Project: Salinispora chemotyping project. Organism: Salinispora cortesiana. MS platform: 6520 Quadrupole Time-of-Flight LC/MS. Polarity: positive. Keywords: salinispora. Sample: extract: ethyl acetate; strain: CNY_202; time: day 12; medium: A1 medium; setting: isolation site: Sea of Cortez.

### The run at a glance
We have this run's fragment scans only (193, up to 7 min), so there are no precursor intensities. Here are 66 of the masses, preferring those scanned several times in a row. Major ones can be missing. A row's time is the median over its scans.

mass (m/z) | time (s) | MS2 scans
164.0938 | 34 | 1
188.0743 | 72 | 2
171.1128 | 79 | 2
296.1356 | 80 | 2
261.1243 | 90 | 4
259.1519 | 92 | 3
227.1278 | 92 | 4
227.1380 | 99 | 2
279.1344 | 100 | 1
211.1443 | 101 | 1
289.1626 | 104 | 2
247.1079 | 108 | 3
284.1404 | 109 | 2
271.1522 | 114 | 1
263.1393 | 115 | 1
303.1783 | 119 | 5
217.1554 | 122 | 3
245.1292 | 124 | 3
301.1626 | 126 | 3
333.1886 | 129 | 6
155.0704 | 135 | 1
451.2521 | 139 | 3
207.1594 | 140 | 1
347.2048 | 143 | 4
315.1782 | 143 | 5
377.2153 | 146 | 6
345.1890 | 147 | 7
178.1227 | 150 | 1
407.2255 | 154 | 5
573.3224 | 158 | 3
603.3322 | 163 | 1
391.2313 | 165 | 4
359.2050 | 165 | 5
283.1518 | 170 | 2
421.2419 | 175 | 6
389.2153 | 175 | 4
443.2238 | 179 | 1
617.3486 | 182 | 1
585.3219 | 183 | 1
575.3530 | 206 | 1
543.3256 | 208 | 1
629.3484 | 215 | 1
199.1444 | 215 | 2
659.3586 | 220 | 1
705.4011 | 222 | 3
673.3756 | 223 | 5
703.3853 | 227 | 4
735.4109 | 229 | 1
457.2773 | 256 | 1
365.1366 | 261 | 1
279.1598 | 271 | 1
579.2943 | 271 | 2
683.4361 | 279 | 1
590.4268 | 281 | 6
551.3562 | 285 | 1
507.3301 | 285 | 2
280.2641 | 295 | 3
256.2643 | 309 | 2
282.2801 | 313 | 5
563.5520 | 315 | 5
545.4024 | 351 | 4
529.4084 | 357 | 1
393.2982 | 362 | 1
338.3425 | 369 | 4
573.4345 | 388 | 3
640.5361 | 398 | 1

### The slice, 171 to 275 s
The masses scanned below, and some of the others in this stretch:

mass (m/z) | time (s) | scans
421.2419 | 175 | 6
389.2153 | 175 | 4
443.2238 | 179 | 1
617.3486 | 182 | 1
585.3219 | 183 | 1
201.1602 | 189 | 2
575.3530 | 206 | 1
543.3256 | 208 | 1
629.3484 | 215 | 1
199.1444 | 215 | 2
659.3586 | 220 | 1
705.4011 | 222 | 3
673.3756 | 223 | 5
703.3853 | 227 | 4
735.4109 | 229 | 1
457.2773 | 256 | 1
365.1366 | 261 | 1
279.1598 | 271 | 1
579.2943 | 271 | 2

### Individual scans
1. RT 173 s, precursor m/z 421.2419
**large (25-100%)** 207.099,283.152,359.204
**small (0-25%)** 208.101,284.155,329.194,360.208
[M+H]+ of C16H32N6O7, probably COCOCN(COC)c1nc(N(COC)COC)nc(N(COC)COC)n1. Class: Organonitrogen compounds.
Possible structures for C16H32N6O7 [M+H]+ (probability):
COCOCN(COC)c1nc(N(COC)COC)nc(N(COC)COC)n1: 0.74
other: 0.26
Peak formulas, by exact mass:
m/z 207.099 C8H11N6O+
m/z 359.204 C14H27N6O5+ (C2H6O2 lost)

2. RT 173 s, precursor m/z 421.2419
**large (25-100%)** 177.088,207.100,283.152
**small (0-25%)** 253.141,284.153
[M+H]+ of C16H32N6O7, probably COCOCN(COC)c1nc(N(COC)COC)nc(N(COC)COC)n1. Class: Organonitrogen compounds.
Possible structures for C16H32N6O7 [M+H]+ (probability):
COCOCN(COC)c1nc(N(COC)COC)nc(N(COC)COC)n1: 0.75
other: 0.25
Peak formulas, by exact mass:
m/z 177.088 C7H9N6+
m/z 253.141 C9H21N2O6+ (C7H12N4O lost)

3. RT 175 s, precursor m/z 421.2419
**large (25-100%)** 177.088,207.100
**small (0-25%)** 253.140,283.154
[M+H]+ of C16H32N6O7, probably COCOCN(COC)c1nc(N(COC)COC)nc(N(COC)COC)n1. Class: Organonitrogen compounds.
Possible structures for C16H32N6O7 [M+H]+ (probability):
COCOCN(COC)c1nc(N(COC)COC)nc(N(COC)COC)n1: 0.75
other: 0.25
Peak formulas, by exact mass:
m/z 253.140 C9H21N2O6+ (C7H12N4O lost)

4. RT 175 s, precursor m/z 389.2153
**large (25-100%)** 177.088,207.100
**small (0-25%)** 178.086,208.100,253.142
Likely formula C15H28N6O6 ([M+H]+, ion C15H29N6O6+).
Possible structures for C15H28N6O6 [M+H]+ (probability):
COCN(COC)c1nc(N(COC)COC)nc(N2COC(C)OC2)n1: 0.10
COCN(COC)c1nc(N(COC)COC)nc(N(COC)C(C)=O)n1 (in silico): 0.03
other: 0.87
Peak formulas, by exact mass:
m/z 177.088 C7H9N6+
m/z 178.086 C10H12NO2+

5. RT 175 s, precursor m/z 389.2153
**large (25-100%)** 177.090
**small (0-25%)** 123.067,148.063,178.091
Likely formula C15H28N6O6 ([M+H]+, ion C15H29N6O6+). A better scan would help confirm this.
Possible structures for C15H28N6O6 [M+H]+ (probability):
COCN(COC)c1nc(N(COC)COC)nc(N2COC(C)OC2)n1: 0.09
COCN(COC)c1nc(N(COC)COC)nc(N(COC)C(C)=O)n1 (in silico): 0.03
other: 0.88
Peak formulas, by exact mass:
m/z 123.067 C5H7N4+
m/z 177.090 C11H13O2+

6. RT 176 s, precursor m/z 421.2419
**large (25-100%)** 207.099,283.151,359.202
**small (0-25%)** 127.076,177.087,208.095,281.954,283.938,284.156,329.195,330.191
[M+H]+ of C16H32N6O7, probably COCOCN(COC)c1nc(N(COC)COC)nc(N(COC)COC)n1. Class: Organonitrogen compounds.
Possible structures for C16H32N6O7 [M+H]+ (probability):
COCOCN(COC)c1nc(N(COC)COC)nc(N(COC)COC)n1: 0.73
other: 0.27
Peak formulas, by exact mass:
m/z 127.076 C7H11O2+
m/z 207.099 C8H11N6O+
m/z 359.202 C14H27N6O5+ (C2H6O2 lost)

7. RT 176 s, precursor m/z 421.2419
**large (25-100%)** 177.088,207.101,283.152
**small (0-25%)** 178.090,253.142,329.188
[M+H]+ of C16H32N6O7, probably COCOCN(COC)c1nc(N(COC)COC)nc(N(COC)COC)n1.
Possible structures for C16H32N6O7 [M+H]+ (probability):
COCOCN(COC)c1nc(N(COC)COC)nc(N(COC)COC)n1: 0.75
other: 0.25
Peak formulas, by exact mass:
m/z 177.088 C7H9N6+
m/z 207.101 C12H15O3+

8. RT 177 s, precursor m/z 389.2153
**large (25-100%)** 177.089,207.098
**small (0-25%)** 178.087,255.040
Likely formula C15H28N6O6 ([M+H]+, ion C15H29N6O6+).
Possible structures for C15H28N6O6 [M+H]+ (probability):
COCN(COC)c1nc(N(COC)COC)nc(N2COC(C)OC2)n1: 0.10
COCN(COC)c1nc(N(COC)COC)nc(N(COC)C(C)=O)n1 (in silico): 0.03
other: 0.87
Peak formulas, by exact mass:
m/z 177.089 C7H9N6+
m/z 178.087 C10H12NO2+

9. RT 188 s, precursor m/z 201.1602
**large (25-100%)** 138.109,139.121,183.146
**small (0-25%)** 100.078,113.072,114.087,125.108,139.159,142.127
Best ion formula, uncertain: C10H21N2O2+. Some main peaks are unassigned, so the spectrum may be mixed.

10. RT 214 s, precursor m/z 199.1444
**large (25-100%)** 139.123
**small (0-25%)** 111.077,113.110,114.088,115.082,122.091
Candidate ion formulas, none certain: C10H19N2O2+ 0.12. Losses from the precursor: C2H4O2 to 139.123. Low-mass fragments fit 139.123 C8H15N2+.

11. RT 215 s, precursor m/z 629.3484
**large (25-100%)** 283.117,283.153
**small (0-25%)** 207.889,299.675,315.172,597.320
Candidate ion formulas, none certain: C39H49O7+ 0.25.

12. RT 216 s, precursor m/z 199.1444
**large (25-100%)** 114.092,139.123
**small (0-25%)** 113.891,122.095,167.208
Ion formula C10H19N2O2+; adduct and structure open.
Possible structures for C10H18N2O2 [M+H]+ (probability):
N-(4-acetamidobutyl)-2-methylprop-2-enamide, C=C(C)C(=O)NCCCCNC(C)=O: 0.12
Slaframine, CC(=O)OC1CCN2CC(N)CCC12: 0.04
other: 0.84
Peak formulas, by exact mass:
m/z 114.092 C6H12NO+ (C4H7NO lost)
m/z 122.095 C8H12N+ (C2H7NO2 lost)
m/z 139.123 C8H15N2+ (C2H4O2 lost)

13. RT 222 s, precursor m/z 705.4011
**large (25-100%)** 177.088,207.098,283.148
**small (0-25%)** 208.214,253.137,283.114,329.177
Formula C44H50F2N4O2 ([M+H]+), rings plus double bonds: 21. No structure assigned.
Peak formulas, by exact mass:
m/z 177.088 C9H11N3O+•
m/z 207.098 C13H13F2+
m/z 253.137 C18H18F+
m/z 283.114 C18H16FO2+

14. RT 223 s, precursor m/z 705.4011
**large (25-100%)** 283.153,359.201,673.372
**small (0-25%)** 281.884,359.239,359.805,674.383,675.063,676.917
Candidate ion formulas, none certain: C42H57O9+ 0.14. Losses from the precursor: CH4O to 673.372.

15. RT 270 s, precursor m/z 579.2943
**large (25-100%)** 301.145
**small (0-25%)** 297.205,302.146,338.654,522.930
Best ion formula, uncertain: C32H44NaO8+.
Peak formulas, by exact mass:
m/z 297.205 C17H29O4+
m/z 301.145 C18H21O4+

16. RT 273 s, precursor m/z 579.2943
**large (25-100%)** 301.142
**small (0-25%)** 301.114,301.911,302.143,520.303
Best ion formula, uncertain: C32H44NaO8+.

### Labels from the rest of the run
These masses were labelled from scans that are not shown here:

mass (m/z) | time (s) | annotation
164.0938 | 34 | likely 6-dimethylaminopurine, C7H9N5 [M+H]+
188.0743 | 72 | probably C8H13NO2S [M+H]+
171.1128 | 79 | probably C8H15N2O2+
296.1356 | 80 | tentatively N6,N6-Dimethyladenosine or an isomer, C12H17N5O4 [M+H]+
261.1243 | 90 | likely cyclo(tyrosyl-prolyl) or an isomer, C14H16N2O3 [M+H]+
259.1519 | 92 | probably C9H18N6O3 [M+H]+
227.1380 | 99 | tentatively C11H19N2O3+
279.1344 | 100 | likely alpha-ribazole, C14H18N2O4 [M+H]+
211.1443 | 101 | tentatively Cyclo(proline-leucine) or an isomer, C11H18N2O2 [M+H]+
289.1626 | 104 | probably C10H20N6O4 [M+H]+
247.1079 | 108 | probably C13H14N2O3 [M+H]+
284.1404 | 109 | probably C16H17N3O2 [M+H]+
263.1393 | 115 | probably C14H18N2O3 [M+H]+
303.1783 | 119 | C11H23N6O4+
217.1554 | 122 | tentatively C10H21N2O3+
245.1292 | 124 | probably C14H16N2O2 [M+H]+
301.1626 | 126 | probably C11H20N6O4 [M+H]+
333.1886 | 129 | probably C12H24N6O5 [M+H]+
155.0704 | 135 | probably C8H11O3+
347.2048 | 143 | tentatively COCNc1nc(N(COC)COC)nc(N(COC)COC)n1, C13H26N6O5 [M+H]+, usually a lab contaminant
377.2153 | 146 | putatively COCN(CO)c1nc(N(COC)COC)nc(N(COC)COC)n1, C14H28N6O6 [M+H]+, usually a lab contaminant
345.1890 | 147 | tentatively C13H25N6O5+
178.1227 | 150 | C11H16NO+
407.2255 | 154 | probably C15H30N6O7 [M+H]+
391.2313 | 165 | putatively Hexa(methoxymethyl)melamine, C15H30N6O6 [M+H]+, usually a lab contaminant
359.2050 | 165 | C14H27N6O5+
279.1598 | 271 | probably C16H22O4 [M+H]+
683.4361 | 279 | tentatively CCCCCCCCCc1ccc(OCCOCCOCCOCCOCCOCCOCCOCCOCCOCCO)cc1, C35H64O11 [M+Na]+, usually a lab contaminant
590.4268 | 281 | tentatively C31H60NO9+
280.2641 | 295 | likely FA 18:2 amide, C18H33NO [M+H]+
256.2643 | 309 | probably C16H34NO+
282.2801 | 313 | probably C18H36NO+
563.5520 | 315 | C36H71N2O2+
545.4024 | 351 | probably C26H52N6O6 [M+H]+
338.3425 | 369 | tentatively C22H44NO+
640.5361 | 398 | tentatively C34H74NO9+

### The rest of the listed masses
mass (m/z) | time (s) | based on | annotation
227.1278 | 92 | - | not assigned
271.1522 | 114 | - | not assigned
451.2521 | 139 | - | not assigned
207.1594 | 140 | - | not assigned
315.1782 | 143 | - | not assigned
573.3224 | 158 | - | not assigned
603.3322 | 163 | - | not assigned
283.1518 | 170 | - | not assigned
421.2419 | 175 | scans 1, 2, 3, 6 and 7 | likely COCOCN(COC)c1nc(N(COC)COC)nc(N(COC)COC)n1, C16H32N6O7 [M+H]+, usually a lab contaminant
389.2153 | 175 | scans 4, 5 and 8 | probably C15H28N6O6 [M+H]+
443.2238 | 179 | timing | probably [M+Na]+ of the molecule that gives 421.2419 (likely COCOCN(COC)c1nc(N(COC)COC)nc(N(COC)COC)n1), usually a lab contaminant
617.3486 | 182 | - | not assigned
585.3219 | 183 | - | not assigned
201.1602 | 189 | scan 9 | tentatively C10H21N2O2+ (the spectrum may be mixed)
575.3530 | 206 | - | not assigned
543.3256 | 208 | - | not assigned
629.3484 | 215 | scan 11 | not assigned
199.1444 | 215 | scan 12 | C10H19N2O2+
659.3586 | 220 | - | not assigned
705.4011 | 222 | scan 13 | probably C44H50F2N4O2 [M+H]+
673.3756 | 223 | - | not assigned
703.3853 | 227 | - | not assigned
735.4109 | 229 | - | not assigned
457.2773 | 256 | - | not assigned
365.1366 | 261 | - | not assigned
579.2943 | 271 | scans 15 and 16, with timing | probably [2M+Na]+ of the molecule that gives 279.1598 (C16H22O4)
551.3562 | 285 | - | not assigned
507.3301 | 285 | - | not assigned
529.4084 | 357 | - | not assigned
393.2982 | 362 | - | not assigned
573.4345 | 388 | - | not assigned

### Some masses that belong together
- At 175 s, 2 masses probably come from one molecule, likely COCOCN(COC)c1nc(N(COC)COC)nc(N(COC)COC)n1 (C16H32N6O7), usually a lab contaminant: 421.2419 [M+H]+ and 443.2238 [M+Na]+.
- At 271 s, 2 masses probably come from one molecule, C16H22O4: 279.1598 [M+H]+ and 579.2943 [2M+Na]+.